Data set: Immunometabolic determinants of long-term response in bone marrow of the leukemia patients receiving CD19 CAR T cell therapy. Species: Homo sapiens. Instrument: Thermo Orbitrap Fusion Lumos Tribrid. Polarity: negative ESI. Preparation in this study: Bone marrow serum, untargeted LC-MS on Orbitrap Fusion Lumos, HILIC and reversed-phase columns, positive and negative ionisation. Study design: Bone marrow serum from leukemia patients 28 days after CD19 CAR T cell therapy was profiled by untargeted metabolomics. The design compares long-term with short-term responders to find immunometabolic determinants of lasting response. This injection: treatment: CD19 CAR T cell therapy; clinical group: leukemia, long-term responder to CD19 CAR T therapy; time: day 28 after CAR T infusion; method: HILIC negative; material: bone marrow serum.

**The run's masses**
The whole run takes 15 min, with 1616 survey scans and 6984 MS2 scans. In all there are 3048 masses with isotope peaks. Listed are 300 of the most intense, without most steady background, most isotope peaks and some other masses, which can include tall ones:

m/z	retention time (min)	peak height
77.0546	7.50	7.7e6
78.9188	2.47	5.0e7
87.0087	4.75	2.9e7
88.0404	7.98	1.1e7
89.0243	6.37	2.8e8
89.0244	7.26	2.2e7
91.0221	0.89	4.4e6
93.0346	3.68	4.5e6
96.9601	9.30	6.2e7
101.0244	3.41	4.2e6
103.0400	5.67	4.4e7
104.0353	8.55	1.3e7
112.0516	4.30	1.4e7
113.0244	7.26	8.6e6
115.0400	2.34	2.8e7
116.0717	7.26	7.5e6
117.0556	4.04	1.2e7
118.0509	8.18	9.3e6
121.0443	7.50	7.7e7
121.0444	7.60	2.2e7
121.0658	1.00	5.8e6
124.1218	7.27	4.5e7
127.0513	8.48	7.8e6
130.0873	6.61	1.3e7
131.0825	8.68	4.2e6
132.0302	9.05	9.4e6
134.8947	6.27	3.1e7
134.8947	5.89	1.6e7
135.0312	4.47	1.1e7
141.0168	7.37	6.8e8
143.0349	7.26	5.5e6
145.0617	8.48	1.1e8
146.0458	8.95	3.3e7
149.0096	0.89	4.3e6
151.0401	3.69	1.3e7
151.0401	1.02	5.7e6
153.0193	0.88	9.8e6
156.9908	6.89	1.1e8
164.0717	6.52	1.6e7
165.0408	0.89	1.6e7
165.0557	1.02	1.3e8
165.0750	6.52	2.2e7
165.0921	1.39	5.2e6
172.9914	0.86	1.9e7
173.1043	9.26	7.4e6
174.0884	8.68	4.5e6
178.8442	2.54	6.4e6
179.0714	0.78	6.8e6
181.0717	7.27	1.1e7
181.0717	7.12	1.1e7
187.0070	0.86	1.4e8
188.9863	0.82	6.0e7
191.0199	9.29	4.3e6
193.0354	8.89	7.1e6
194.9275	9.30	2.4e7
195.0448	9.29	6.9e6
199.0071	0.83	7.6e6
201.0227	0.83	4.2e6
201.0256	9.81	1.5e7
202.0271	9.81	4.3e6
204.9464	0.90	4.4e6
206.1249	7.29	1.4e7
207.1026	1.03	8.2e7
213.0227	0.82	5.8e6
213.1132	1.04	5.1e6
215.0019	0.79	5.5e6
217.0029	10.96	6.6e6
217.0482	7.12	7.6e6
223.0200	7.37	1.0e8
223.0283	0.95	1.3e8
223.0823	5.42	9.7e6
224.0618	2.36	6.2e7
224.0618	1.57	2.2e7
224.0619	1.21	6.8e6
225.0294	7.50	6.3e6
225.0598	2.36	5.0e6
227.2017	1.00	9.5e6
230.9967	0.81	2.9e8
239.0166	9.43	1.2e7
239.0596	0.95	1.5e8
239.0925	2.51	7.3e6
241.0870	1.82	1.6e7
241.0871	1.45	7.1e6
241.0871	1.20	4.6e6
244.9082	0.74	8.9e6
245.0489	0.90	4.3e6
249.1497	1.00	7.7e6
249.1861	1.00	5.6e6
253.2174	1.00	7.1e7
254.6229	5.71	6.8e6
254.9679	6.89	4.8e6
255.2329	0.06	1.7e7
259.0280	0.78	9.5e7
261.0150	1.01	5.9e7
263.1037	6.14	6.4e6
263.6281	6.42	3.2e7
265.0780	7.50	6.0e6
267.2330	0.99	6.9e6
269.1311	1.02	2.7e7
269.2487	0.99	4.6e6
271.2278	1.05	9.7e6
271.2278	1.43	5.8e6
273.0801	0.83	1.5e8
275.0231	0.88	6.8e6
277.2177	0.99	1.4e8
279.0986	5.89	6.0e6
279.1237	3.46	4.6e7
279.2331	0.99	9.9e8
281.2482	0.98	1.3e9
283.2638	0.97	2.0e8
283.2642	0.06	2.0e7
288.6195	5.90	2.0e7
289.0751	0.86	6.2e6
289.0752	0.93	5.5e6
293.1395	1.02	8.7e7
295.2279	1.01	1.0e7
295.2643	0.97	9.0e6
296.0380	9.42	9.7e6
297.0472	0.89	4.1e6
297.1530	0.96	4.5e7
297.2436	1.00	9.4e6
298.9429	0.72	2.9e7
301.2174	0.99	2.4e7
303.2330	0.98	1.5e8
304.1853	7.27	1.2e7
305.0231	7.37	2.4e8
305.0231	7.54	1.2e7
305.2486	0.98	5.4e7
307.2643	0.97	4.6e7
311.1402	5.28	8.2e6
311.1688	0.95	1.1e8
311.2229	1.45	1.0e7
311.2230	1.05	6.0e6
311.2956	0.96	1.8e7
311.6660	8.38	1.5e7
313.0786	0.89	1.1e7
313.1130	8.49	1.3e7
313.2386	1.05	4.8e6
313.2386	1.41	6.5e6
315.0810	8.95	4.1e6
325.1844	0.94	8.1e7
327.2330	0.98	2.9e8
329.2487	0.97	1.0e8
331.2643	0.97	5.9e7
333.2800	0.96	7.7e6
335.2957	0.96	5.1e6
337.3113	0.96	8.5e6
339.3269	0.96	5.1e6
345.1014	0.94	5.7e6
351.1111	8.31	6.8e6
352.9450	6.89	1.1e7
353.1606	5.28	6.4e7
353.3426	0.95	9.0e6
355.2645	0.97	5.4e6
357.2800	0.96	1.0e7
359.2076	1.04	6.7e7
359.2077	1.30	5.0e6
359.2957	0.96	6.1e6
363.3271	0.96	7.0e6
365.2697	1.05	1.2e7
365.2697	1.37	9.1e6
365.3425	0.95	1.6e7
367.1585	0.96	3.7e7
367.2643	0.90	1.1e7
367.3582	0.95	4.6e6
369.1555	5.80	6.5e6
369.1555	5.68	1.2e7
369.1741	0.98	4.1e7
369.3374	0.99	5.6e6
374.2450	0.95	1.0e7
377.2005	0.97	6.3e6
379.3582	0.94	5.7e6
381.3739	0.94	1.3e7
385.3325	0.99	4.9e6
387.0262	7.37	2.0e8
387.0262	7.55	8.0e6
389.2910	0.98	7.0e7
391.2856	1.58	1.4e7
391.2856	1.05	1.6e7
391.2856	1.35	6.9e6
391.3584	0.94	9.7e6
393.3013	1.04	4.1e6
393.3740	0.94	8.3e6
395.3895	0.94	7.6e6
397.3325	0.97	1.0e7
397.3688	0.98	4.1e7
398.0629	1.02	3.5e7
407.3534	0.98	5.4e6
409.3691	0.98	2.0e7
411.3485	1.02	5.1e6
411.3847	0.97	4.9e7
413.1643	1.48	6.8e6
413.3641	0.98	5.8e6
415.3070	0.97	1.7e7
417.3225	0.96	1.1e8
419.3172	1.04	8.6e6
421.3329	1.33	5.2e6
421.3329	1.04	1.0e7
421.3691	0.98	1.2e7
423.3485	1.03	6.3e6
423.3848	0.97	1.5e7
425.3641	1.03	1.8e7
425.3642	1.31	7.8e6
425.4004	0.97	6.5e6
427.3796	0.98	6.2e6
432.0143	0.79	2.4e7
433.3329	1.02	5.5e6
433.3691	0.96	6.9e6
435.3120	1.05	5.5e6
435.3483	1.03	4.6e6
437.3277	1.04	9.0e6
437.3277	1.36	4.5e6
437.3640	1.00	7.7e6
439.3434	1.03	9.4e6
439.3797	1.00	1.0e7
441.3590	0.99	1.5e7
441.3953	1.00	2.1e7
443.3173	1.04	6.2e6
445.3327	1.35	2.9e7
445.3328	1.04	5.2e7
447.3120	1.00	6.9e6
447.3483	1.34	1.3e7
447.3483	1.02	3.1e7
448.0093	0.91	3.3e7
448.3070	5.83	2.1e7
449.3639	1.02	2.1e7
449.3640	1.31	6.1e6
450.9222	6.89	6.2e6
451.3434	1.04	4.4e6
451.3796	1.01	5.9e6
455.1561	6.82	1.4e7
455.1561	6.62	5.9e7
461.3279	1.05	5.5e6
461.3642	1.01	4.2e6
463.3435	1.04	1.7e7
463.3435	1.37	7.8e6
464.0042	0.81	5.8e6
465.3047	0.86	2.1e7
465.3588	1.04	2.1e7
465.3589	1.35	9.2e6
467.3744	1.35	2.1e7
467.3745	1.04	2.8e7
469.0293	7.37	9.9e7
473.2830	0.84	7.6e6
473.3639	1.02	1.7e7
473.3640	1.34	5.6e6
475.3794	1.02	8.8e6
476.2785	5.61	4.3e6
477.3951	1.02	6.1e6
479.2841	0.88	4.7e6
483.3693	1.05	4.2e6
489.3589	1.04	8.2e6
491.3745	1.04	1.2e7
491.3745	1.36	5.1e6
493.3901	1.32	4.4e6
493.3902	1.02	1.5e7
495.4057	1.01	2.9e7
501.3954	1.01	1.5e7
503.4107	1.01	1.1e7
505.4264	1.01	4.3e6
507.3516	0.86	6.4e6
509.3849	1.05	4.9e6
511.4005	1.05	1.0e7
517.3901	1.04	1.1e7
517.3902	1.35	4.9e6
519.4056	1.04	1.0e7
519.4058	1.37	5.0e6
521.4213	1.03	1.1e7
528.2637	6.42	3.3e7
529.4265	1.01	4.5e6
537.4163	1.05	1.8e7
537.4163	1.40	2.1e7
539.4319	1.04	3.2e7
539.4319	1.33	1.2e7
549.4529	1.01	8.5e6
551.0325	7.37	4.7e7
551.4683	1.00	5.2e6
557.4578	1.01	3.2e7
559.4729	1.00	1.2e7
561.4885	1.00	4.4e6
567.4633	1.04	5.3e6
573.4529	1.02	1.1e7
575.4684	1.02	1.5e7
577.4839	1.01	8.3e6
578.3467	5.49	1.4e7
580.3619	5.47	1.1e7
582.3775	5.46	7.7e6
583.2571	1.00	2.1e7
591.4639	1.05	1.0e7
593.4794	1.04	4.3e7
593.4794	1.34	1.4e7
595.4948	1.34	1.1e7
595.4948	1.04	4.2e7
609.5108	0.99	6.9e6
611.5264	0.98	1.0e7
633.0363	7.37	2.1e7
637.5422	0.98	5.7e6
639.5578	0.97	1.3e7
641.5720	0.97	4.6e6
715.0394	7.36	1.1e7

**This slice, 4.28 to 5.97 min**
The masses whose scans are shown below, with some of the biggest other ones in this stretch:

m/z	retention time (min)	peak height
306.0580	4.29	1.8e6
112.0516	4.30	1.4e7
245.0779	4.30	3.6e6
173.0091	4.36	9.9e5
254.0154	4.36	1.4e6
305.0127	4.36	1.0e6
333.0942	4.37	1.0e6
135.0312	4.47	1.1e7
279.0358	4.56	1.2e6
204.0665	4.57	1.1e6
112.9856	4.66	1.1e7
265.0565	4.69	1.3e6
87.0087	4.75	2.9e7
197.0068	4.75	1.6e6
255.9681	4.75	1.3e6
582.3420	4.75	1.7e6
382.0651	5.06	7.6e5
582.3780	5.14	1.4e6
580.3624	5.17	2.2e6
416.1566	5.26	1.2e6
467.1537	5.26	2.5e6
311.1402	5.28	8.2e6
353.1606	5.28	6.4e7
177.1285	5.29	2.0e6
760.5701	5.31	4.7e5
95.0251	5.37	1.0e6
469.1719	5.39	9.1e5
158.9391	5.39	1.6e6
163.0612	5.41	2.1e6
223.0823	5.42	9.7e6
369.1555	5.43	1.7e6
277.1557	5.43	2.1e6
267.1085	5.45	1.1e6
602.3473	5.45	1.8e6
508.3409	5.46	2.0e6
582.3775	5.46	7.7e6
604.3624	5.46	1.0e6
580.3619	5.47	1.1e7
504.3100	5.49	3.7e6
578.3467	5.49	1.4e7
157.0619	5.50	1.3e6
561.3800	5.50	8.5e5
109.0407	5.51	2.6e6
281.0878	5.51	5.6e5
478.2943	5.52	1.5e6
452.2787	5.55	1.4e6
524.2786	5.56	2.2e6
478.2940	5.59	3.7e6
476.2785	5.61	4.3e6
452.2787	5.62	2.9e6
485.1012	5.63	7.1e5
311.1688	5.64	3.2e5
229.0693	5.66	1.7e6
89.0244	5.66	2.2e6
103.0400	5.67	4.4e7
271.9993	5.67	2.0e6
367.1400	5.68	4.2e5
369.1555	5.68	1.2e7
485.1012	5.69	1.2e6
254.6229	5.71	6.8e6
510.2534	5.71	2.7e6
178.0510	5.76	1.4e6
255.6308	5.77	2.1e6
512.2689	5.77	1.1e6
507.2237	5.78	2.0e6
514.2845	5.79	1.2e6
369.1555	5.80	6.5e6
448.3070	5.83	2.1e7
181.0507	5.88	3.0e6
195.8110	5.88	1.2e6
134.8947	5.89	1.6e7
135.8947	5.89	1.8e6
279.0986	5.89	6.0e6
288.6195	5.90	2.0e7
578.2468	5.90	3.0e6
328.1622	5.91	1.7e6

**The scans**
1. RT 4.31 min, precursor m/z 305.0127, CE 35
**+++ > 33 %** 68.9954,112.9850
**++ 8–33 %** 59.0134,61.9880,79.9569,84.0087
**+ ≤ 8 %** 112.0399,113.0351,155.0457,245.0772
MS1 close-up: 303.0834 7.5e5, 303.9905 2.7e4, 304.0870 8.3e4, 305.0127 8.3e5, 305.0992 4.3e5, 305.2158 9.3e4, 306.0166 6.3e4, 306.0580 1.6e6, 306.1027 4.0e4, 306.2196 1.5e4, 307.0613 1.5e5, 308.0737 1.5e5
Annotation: The ion is C8H8F3O9-. This ion alone may not settle the call.
Fragment ions:
  112.9850 = C2F3O2-
  68.9954 = CF3-
  59.0134 = C2H3O2-

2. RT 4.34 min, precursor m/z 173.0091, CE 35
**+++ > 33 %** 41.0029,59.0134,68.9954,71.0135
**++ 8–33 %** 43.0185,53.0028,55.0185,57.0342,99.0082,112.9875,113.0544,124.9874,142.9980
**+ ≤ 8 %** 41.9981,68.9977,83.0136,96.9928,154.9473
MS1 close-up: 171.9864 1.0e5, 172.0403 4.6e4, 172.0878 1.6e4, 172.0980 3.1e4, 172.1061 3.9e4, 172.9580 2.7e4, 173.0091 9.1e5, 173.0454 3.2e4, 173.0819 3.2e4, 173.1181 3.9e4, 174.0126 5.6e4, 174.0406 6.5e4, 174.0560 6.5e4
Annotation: The ion is C6H5O6-.
Fragment ions:
  142.9980 = C5H3O5- (loss of CH2O)
  112.9875 = C4HO4- (loss of C2H4O2)
  99.0082 = C4H3O3- (loss of C2H2O3)
  96.9928 = C4HO3- (loss of C2H4O3)
  83.0136 = C4H3O2- (loss of C2H2O4)
  71.0135 = C3H3O2-
  68.9977 = C3HO2-
  59.0134 = C2H3O2-
  57.0342 = C3H5O-
  55.0185 = C3H3O-
  53.0028 = C3HO-
  43.0185 = C2H3O-
  41.0029 = C2HO-

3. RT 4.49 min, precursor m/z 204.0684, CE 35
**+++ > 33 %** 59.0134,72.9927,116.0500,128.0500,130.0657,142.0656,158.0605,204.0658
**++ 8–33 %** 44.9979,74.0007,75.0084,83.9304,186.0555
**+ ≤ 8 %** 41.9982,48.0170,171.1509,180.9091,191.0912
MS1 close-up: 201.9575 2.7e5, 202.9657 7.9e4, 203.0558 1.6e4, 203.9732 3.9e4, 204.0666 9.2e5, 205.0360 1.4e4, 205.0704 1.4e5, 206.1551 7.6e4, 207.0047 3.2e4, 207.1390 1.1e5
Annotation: The ion is C11H10NO3-. Class: Indoles and derivatives.
Fragment ions:
  204.0658 = precursor
  186.0555 = C11H8NO2- (loss of H2O)
  158.0605 = C10H8NO- (loss of CH2O2)
  142.0656 = C10H8N- (loss of CH2O3)
  130.0657 = C9H8N- (loss of C2H2O3)
  128.0500 = C9H6N- (loss of C2H4O3)
  116.0500 = C8H6N- (loss of C3H4O3)
  75.0084 = C2H3O3-
  72.9927 = C2HO3-
  59.0134 = C2H3O2-
  44.9979 = CHO2-
  41.9982 = CNO-

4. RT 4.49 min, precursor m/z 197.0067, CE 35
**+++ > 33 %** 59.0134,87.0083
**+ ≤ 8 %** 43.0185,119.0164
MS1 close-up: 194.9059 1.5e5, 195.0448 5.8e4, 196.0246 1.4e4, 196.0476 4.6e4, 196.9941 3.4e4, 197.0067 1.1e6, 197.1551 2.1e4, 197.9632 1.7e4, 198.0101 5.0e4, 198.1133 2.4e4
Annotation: Likely formula C5H6O4 ([M-H+HCOONa]-, ion C6H6NaO6-). This ion alone may not settle the call.
Fragment ions:
  87.0083 = C3H3O3-
  59.0134 = C2H3O2-
  43.0185 = C2H3O-

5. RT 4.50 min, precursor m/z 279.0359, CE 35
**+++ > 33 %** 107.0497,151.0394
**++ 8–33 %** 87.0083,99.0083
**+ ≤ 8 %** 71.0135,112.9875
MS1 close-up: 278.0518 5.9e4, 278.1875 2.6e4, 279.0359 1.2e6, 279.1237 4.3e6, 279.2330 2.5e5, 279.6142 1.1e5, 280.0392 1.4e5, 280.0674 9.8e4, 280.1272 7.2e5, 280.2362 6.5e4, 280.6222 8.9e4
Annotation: Tentative formulas, best first: C9H11O10- 0.97. Top candidate: [M-H]- of C9H12O10. If C9H11O10-: assigned ions: 112.9875 C4HO4-, 99.0083 C4H3O3-, 87.0083 C3H3O3-, 71.0135 C3H3O2-. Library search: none. The spectrum may be mixed.

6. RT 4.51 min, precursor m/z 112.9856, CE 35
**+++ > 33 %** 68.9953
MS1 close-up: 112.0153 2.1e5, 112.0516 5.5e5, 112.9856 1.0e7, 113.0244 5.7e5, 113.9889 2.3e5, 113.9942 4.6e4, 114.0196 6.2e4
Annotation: Tentatively Trifluoroacetic acid, O=C(O)C(F)(F)F or a related isomer (C2HF3O2, [M-H]-). Class: Carboxylic acids and derivatives.
Possible structures for C2HF3O2 [M-H]- (probability):
  Trifluoroacetic acid, O=C(O)C(F)(F)F, p=49%
  none of these, p=51%
Fragment ions:
  68.9953 = CF3- (loss of CO2)

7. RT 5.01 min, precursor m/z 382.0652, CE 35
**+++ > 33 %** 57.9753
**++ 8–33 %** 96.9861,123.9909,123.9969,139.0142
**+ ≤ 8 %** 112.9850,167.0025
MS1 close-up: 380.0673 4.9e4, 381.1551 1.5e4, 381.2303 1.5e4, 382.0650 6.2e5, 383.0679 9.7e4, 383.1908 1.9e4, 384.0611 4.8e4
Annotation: Likely formula C14H17N5O4S2 ([M-H]-, ion C14H16N5O4S2-).
Fragment ions:
  167.0025 = C5H3N4OS-
  139.0142 = C5H3N2O3-
  123.9969 = C4H2N3S-
  96.9861 = C3HN2S-
  57.9753 = CNS-

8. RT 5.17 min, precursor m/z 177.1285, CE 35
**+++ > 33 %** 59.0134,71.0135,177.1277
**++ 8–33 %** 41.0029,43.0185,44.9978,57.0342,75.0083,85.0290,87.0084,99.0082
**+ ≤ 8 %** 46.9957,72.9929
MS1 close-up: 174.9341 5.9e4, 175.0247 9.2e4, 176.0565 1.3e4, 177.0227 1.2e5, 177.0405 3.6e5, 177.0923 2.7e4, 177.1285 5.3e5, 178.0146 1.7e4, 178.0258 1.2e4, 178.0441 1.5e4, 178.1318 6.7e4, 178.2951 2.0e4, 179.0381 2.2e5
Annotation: The ion is C12H17O-. May be an in-source fragment. Some main peaks are unassigned, so the spectrum may be mixed.

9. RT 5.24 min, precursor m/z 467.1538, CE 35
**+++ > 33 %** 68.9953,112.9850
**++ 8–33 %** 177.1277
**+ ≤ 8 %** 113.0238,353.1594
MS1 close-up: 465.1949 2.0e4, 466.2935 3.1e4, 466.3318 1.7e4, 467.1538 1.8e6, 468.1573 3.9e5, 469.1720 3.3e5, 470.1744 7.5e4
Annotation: Likely formula C18H26O7 ([M+CF3COO]-, ion C20H26F3O9-). Class: Organooxygen compounds. This ion alone may not settle the call.
Fragment ions:
  177.1277 = C12H17O-
  113.0238 = C5H5O3-
  112.9850 = C2F3O2-
  68.9953 = CF3-

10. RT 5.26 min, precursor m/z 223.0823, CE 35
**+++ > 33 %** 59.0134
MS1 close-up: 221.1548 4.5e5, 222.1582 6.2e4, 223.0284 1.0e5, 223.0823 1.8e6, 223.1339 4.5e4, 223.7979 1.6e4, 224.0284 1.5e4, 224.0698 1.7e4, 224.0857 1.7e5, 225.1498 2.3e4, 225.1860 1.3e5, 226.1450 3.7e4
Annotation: Likely formula C6H12O5 ([M+CH3COO]-, ion C8H15O7-). Class: Organooxygen compounds. This ion alone may not settle the call.
Fragment ions:
  59.0134 = C2H3O2-

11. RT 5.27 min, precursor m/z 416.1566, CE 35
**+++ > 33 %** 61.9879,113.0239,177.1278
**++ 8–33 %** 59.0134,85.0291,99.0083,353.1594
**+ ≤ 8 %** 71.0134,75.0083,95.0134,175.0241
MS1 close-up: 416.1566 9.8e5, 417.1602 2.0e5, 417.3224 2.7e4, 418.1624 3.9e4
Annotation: Appears at about the same time as scan 9, and the two masses fit one molecule, C18H26O7, as [M+CF3COO]- there and [M+NO3]- here. So this ion is probably C18H26NO10-.
Fragment ions:
  177.1278 = C12H17O-
  175.0241 = C6H7O6-
  113.0239 = C5H5O3-
  99.0083 = C4H3O3-
  95.0134 = C5H3O2-
  85.0291 = C4H5O2-
  75.0083 = C2H3O3-
  71.0134 = C3H3O2-
  59.0134 = C2H3O2-

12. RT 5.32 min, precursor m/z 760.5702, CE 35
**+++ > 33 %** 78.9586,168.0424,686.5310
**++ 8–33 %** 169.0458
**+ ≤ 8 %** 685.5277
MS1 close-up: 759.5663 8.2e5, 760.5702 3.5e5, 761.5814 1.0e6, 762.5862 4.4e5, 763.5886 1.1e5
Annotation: Likely the lipid SM 34:2;O2 (C39H77N2O6P, [M+CH3COO]-). The selected precursor is its M+1 isotope peak.

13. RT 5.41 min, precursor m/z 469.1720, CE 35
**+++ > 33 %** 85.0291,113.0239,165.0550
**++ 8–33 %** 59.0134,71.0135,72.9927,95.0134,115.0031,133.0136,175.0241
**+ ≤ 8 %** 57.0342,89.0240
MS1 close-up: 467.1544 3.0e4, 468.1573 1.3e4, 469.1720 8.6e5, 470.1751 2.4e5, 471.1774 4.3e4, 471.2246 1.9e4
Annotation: Likely formula C22H30O11 ([M-H]-, ion C22H29O11-).
Fragment ions:
  175.0241 = C6H7O6-
  165.0550 = C9H9O3-
  133.0136 = C4H5O5-
  115.0031 = C4H3O4-
  113.0239 = C5H5O3-
  95.0134 = C5H3O2-
  89.0240 = C3H5O3-
  85.0291 = C4H5O2-
  72.9927 = C2HO3-
  71.0135 = C3H3O2-
  59.0134 = C2H3O2-
  57.0342 = C3H5O-

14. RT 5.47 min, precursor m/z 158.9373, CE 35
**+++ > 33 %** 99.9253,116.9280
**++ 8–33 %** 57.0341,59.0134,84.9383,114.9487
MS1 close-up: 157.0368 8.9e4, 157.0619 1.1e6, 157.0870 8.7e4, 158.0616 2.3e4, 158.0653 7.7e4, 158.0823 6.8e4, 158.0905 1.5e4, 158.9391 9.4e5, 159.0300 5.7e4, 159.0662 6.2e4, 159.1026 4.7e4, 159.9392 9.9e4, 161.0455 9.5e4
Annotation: Reads as inorganic or metal-containing ion.

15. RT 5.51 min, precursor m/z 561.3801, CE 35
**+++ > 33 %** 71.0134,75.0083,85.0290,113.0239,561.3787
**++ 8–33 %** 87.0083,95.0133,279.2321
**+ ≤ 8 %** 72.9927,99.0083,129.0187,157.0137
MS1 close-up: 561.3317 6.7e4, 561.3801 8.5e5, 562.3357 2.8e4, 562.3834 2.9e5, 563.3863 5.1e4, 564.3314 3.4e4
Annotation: Likely formula C33H54O7 ([M-H]-, ion C33H53O7-). Class: Steroids and steroid derivatives.
Possible structures for C33H54O7 [M-H]- (probability):
  Cholesterol glucosiduronate, CC(C)CCCC(C)C1CCC2C3CC=C4CC(OC5OC(C(=O)O)C(O)C(O)C5O)CCC4(C)C3CCC12C, p=36%
  none of these, p=64%
Fragment ions:
  561.3787 = precursor
  279.2321 = C18H31O2-
  157.0137 = C6H5O5-
  129.0187 = C5H5O4-
  113.0239 = C5H5O3-
  99.0083 = C4H3O3-
  95.0133 = C5H3O2-
  87.0083 = C3H3O3-
  85.0290 = C4H5O2-
  75.0083 = C2H3O3-
  72.9927 = C2HO3-
  71.0134 = C3H3O2-

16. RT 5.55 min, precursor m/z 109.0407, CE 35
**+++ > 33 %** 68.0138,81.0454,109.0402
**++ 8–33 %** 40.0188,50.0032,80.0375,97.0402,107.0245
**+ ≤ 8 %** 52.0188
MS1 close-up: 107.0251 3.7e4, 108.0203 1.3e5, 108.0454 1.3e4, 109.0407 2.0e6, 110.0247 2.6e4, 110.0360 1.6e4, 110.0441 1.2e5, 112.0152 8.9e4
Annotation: The ion is C5H5N2O-. Class: Azoles.
Fragment ions:
  109.0402 = precursor
  81.0454 = C4H5N2- (loss of CO)
  80.0375 = C4H4N2-•
  68.0138 = C3H2NO- (loss of C2H3N)
  52.0188 = C3H2N- (loss of C2H3NO)
  50.0032 = C3N- (loss of C2H5NO)
  40.0188 = C2H2N- (loss of C3H3NO)

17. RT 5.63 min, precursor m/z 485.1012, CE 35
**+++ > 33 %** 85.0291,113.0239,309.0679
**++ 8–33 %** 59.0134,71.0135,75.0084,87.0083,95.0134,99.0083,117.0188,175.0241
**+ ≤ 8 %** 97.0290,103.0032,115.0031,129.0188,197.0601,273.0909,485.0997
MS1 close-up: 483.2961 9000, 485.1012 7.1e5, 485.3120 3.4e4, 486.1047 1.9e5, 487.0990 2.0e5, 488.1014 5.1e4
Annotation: The ion is C25H22ClO8-. Class: Benzene and substituted derivatives.
Fragment ions:
  485.0997 = precursor
  309.0679 = C19H14ClO2-
  273.0909 = C19H13O2-
  197.0601 = C13H9O2-
  175.0241 = C6H7O6-
  129.0188 = C5H5O4-
  117.0188 = C4H5O4-
  115.0031 = C4H3O4-
  113.0239 = C5H5O3-
  103.0032 = C3H3O4-
  99.0083 = C4H3O3-
  97.0290 = C5H5O2-
  95.0134 = C5H3O2-
  87.0083 = C3H3O3-
  85.0291 = C4H5O2-
  75.0084 = C2H3O3-
  71.0135 = C3H3O2-
  59.0134 = C2H3O2-

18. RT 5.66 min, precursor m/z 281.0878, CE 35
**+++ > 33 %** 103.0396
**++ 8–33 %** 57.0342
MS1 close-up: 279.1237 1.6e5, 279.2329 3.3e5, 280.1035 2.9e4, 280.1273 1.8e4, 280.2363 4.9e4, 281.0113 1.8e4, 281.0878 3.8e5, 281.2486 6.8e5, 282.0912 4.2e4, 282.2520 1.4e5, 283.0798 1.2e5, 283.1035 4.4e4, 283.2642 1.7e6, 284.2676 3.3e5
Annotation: The ion is C10H17O9-.
Fragment ions:
  103.0396 = C4H7O3-
  57.0342 = C3H5O-

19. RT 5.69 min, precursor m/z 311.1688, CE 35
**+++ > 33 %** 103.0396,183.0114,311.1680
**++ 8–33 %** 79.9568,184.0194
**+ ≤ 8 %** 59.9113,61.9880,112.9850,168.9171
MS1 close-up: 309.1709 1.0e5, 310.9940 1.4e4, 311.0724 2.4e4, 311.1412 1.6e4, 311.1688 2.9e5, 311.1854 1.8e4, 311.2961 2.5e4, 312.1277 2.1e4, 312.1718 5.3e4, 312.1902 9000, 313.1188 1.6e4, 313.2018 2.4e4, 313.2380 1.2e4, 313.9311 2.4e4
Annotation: Ion formula probably C17H27O3S-.
Possible structures for C17H28O3S [M-H]- (probability):
  4-undecylbenzenesulfonic acid, CCCCCCCCCCCc1ccc(S(=O)(=O)O)cc1, p=20%
  4-undecan-3-ylbenzenesulfonic acid, CCCCCCCCC(CC)c1ccc(S(=O)(=O)O)cc1, p=5%
  4-undecan-2-ylbenzenesulfonic acid, CCCCCCCCCC(C)c1ccc(S(=O)(=O)O)cc1, p=5%
  C11-LAS, CCCCCCC(CCCC)c1ccc(S(=O)(=O)O)cc1, p=4%
  none of these, p=66%
Fragment ions:
  311.1680 = precursor
  184.0194 = C8H8O3S-•
  183.0114 = C8H7O3S-
  103.0396 = C4H7O3-

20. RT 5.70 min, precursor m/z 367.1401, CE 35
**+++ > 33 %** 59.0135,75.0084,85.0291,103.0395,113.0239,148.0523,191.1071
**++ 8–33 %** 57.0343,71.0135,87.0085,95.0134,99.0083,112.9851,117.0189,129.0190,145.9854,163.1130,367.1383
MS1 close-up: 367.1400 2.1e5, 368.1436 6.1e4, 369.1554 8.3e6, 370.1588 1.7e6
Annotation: Likely formula C18H24O8 ([M-H]-, ion C18H23O8-). Class: Organooxygen compounds.
Fragment ions:
  367.1383 = precursor
  191.1071 = C12H15O2-
  163.1130 = C11H15O-
  148.0523 = C9H8O2-•
  145.9854 = C4H2O6-•
  129.0190 = C5H5O4-
  117.0189 = C4H5O4-
  113.0239 = C5H5O3-
  103.0395 = C4H7O3-
  99.0083 = C4H3O3-
  95.0134 = C5H3O2-
  87.0085 = C3H3O3-
  85.0291 = C4H5O2-
  75.0084 = C2H3O3-
  71.0135 = C3H3O2-
  59.0135 = C2H3O2-
  57.0343 = C3H5O-

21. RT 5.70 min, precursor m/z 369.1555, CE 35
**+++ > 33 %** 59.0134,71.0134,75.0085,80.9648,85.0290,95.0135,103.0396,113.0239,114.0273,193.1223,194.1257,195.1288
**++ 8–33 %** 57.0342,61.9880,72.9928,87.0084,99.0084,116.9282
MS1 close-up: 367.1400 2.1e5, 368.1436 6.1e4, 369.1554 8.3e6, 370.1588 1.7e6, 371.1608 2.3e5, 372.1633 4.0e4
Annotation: The ion is C18H25O8-.
Fragment ions:
  193.1223 = C12H17O2-
  113.0239 = C5H5O3-
  103.0396 = C4H7O3-
  99.0084 = C4H3O3-
  95.0135 = C5H3O2-
  87.0084 = C3H3O3-
  85.0290 = C4H5O2-
  75.0085 = C2H3O3-
  72.9928 = C2HO3-
  71.0134 = C3H3O2-
  59.0134 = C2H3O2-
  57.0342 = C3H5O-

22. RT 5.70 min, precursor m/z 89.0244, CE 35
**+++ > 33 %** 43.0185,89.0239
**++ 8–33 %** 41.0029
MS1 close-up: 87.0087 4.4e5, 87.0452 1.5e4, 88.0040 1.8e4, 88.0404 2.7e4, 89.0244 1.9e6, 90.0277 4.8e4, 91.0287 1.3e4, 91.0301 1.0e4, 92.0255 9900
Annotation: The ion is C3H5O3-.
Fragment ions:
  89.0239 = precursor
  43.0185 = C2H3O- (loss of CH2O2)
  41.0029 = C2HO- (loss of CH4O2)

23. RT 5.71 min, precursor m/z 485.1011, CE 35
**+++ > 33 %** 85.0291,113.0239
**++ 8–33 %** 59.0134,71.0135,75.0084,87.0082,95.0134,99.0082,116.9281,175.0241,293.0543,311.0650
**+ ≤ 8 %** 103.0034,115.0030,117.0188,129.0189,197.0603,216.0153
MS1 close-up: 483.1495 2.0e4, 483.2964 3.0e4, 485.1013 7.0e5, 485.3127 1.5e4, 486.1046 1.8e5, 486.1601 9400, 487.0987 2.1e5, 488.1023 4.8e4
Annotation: Likely formula C25H23ClO8 ([M-H]-, ion C25H22ClO8-). Class: Benzene and substituted derivatives.
Possible structures for C25H23ClO8 [M-H]- (probability):
  O=C(O)C1OC(Oc2ccc(C(O)(c3ccccc3)c3ccccc3Cl)cc2)C(O)C(O)C1O (in silico), p=16%
  none of these, p=84%
Fragment ions:
  197.0603 = C13H9O2-
  175.0241 = C6H7O6-
  129.0189 = C5H5O4-
  117.0188 = C4H5O4-
  115.0030 = C4H3O4-
  113.0239 = C5H5O3-
  103.0034 = C3H3O4-
  99.0082 = C4H3O3-
  95.0134 = C5H3O2-
  87.0082 = C3H3O3-
  85.0291 = C4H5O2-
  75.0084 = C2H3O3-
  71.0135 = C3H3O2-
  59.0134 = C2H3O2-

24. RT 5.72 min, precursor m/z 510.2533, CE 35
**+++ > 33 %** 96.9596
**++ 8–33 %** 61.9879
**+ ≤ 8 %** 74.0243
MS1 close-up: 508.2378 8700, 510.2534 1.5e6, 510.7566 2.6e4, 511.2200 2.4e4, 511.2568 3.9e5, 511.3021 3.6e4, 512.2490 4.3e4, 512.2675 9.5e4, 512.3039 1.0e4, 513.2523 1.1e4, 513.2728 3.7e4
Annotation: The ion is C26H40NO7S-. Class: Steroids and steroid derivatives.
Fragment ions:
  96.9596 = HO4S-
  74.0243 = C2H4NO2-

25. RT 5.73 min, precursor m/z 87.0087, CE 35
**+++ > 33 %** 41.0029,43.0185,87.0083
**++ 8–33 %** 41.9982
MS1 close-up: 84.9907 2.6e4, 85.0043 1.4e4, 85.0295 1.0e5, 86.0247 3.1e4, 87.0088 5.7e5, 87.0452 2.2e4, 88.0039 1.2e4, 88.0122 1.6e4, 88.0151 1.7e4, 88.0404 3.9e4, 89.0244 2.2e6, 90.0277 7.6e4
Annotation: The ion is C3H3O3-.
Fragment ions:
  87.0083 = precursor
  43.0185 = C2H3O- (loss of CO2)
  41.0029 = C2HO- (loss of CH2O2)

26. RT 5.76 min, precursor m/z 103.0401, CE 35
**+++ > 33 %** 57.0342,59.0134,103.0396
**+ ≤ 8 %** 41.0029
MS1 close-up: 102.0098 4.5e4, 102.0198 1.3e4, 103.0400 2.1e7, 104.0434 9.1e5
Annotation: The ion is C4H7O3-.
Fragment ions:
  103.0396 = precursor
  59.0134 = C2H3O2- (loss of C2H4O)
  57.0342 = C3H5O- (loss of CH2O2)
  41.0029 = C2HO- (loss of C2H6O2)

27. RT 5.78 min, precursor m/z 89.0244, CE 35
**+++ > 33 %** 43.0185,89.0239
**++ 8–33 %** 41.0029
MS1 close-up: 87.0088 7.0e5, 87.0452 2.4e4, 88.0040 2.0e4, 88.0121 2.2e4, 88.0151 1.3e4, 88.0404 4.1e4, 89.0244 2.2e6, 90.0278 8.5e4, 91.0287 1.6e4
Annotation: The ion is C3H5O3-.
Fragment ions:
  89.0239 = precursor
  43.0185 = C2H3O- (loss of CH2O2)
  41.0029 = C2HO- (loss of CH4O2)

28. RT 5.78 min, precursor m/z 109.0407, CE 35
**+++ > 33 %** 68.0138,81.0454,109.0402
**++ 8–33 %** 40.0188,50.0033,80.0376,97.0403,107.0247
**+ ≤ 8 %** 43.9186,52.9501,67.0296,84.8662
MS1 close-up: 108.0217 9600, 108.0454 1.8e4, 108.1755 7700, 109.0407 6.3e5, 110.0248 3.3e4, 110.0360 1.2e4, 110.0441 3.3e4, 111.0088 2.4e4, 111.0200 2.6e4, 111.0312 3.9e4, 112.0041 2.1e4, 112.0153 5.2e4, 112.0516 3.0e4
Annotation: The ion is C5H5N2O-. Class: Azoles.
Fragment ions:
  109.0402 = precursor
  81.0454 = C4H5N2- (loss of CO)
  80.0376 = C4H4N2-•
  68.0138 = C3H2NO- (loss of C2H3N)
  67.0296 = C3H3N2- (loss of C2H2O)
  50.0033 = C3N- (loss of C2H5NO)
  40.0188 = C2H2N- (loss of C3H3NO)

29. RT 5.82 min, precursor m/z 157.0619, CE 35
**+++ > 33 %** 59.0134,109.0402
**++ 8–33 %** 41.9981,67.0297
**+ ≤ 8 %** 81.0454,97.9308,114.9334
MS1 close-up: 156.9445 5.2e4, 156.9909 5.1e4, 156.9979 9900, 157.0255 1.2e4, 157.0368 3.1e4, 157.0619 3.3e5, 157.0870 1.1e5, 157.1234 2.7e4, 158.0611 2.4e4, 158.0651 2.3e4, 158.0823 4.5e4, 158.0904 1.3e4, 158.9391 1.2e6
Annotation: Likely formula C6H10N2O3 ([M-H]-, ion C6H9N2O3-). Class: Azoles.
Possible structures for C6H10N2O3 [M-H]- (probability):
  1-(1H-imidazol-4-yl)propane-1,2,3-triol, OCC(O)C(O)c1c[nH]cn1, p=48%
  1-(1H-pyrazol-4-yl)propane-1,2,3-triol, OCC(O)C(O)c1cn[nH]c1, p=4%
  none of these, p=48%
Fragment ions:
  109.0402 = C5H5N2O- (loss of CH4O2)
  81.0454 = C4H5N2- (loss of C2H4O3)
  67.0297 = C3H3N2- (loss of C3H6O3)
  59.0134 = C2H3O2- (loss of C4H6N2O)
  41.9981 = CNO-

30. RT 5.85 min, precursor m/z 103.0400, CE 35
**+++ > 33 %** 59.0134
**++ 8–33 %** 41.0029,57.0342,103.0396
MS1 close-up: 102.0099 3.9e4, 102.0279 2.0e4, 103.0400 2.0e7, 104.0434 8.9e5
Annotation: The ion is C4H7O3-.
Fragment ions:
  103.0396 = precursor
  59.0134 = C2H3O2- (loss of C2H4O)
  57.0342 = C3H5O- (loss of CH2O2)
  41.0029 = C2HO- (loss of C2H6O2)

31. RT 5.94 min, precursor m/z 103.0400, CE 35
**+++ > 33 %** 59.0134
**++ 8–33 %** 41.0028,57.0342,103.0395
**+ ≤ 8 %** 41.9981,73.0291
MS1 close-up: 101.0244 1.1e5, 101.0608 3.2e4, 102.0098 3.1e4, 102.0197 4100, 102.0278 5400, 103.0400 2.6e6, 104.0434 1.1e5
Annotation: The ion is C4H7O3-.
Fragment ions:
  103.0395 = precursor
  73.0291 = C3H5O2- (loss of CH2O)
  59.0134 = C2H3O2- (loss of C2H4O)
  57.0342 = C3H5O- (loss of CH2O2)
  41.0028 = C2HO- (loss of C2H6O2)

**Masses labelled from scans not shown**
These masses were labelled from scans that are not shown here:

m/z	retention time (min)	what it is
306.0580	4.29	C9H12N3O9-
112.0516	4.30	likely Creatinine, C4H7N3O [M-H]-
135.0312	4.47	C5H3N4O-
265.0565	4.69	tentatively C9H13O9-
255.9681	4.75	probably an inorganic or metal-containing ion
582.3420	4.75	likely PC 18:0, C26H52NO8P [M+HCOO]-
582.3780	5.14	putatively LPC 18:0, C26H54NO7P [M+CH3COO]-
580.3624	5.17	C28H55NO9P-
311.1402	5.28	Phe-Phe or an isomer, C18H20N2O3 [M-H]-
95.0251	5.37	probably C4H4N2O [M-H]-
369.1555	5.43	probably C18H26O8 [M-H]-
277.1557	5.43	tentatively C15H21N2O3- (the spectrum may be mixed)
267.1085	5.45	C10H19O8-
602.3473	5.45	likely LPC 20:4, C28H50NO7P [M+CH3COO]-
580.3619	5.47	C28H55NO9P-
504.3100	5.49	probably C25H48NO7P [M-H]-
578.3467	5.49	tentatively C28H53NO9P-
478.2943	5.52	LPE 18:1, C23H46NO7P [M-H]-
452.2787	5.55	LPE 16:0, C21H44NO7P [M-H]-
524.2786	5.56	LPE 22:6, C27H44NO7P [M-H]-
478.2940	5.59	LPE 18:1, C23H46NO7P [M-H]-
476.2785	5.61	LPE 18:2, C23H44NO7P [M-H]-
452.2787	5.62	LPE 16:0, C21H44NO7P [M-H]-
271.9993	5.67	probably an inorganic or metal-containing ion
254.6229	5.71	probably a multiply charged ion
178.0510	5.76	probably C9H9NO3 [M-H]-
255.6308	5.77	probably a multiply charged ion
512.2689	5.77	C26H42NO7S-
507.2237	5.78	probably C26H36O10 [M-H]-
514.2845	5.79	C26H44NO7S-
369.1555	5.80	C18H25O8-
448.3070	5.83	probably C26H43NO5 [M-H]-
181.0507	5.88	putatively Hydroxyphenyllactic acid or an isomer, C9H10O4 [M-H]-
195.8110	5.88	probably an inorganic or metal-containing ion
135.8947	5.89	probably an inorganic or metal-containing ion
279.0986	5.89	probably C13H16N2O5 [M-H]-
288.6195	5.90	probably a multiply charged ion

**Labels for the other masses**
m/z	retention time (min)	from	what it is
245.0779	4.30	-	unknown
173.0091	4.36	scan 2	C6H5O6-
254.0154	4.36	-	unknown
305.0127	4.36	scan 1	probably C8H8F3O9-
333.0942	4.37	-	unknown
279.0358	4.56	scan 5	unknown
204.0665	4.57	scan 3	C11H10NO3-
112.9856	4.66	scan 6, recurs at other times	tentatively Trifluoroacetic acid or an isomer, C2HF3O2 [M-H]-, usually a lab contaminant (perhaps background, or a peak's tail)
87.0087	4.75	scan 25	C3H3O3-
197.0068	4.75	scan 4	probably C5H6O4 [M-H+HCOONa]-
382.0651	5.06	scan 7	probably C14H17N5O4S2 [M-H]-
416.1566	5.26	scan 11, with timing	probably [M+NO3]- of the molecule that gives 467.1537 (C18H26O7)
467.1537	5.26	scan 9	probably C18H26O7 [M+CF3COO]-
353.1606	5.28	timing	probably [M-H]- of the molecule that gives 467.1537 (C18H26O7)
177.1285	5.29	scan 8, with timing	C12H17O-, probably an in-source fragment of the molecule that gives 467.1537 (C18H26O7)
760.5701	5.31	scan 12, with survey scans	probably an isotope peak of 759.5665
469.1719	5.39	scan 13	probably C22H30O11 [M-H]-
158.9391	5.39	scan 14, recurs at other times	probably an inorganic or metal-containing ion (perhaps background, or a peak's tail)
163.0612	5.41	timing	probably [M-H]- of the molecule that gives 223.0823 (C6H12O5)
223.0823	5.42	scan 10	probably C6H12O5 [M+CH3COO]-
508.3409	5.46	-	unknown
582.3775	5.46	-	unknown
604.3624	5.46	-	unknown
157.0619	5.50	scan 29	probably C6H10N2O3 [M-H]-
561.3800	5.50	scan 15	probably C33H54O7 [M-H]-
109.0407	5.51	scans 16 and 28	C5H5N2O-
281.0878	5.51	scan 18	C10H17O9-
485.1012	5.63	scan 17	C25H22ClO8-
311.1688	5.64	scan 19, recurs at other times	tentatively C17H27O3S- (perhaps background, or a peak's tail)
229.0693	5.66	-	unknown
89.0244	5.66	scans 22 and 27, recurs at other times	C3H5O3- (perhaps background, or a peak's tail)
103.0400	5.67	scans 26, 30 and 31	C4H7O3-
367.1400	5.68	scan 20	probably C18H24O8 [M-H]-
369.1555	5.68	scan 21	C18H25O8-
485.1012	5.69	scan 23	probably C25H23ClO8 [M-H]-
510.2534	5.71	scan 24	C26H40NO7S-
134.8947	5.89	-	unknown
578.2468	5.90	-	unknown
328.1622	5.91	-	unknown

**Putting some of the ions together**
- At 5.26 min, 4 masses probably come from one molecule, C18H26O7: 467.1537 [M+CF3COO]-, 353.1606 [M-H]-, 416.1566 [M+NO3]- and 177.1285 fragment.
- At 5.42 min, 2 masses probably come from one molecule, C6H12O5: 223.0823 [M+CH3COO]- and 163.0612 [M-H]-.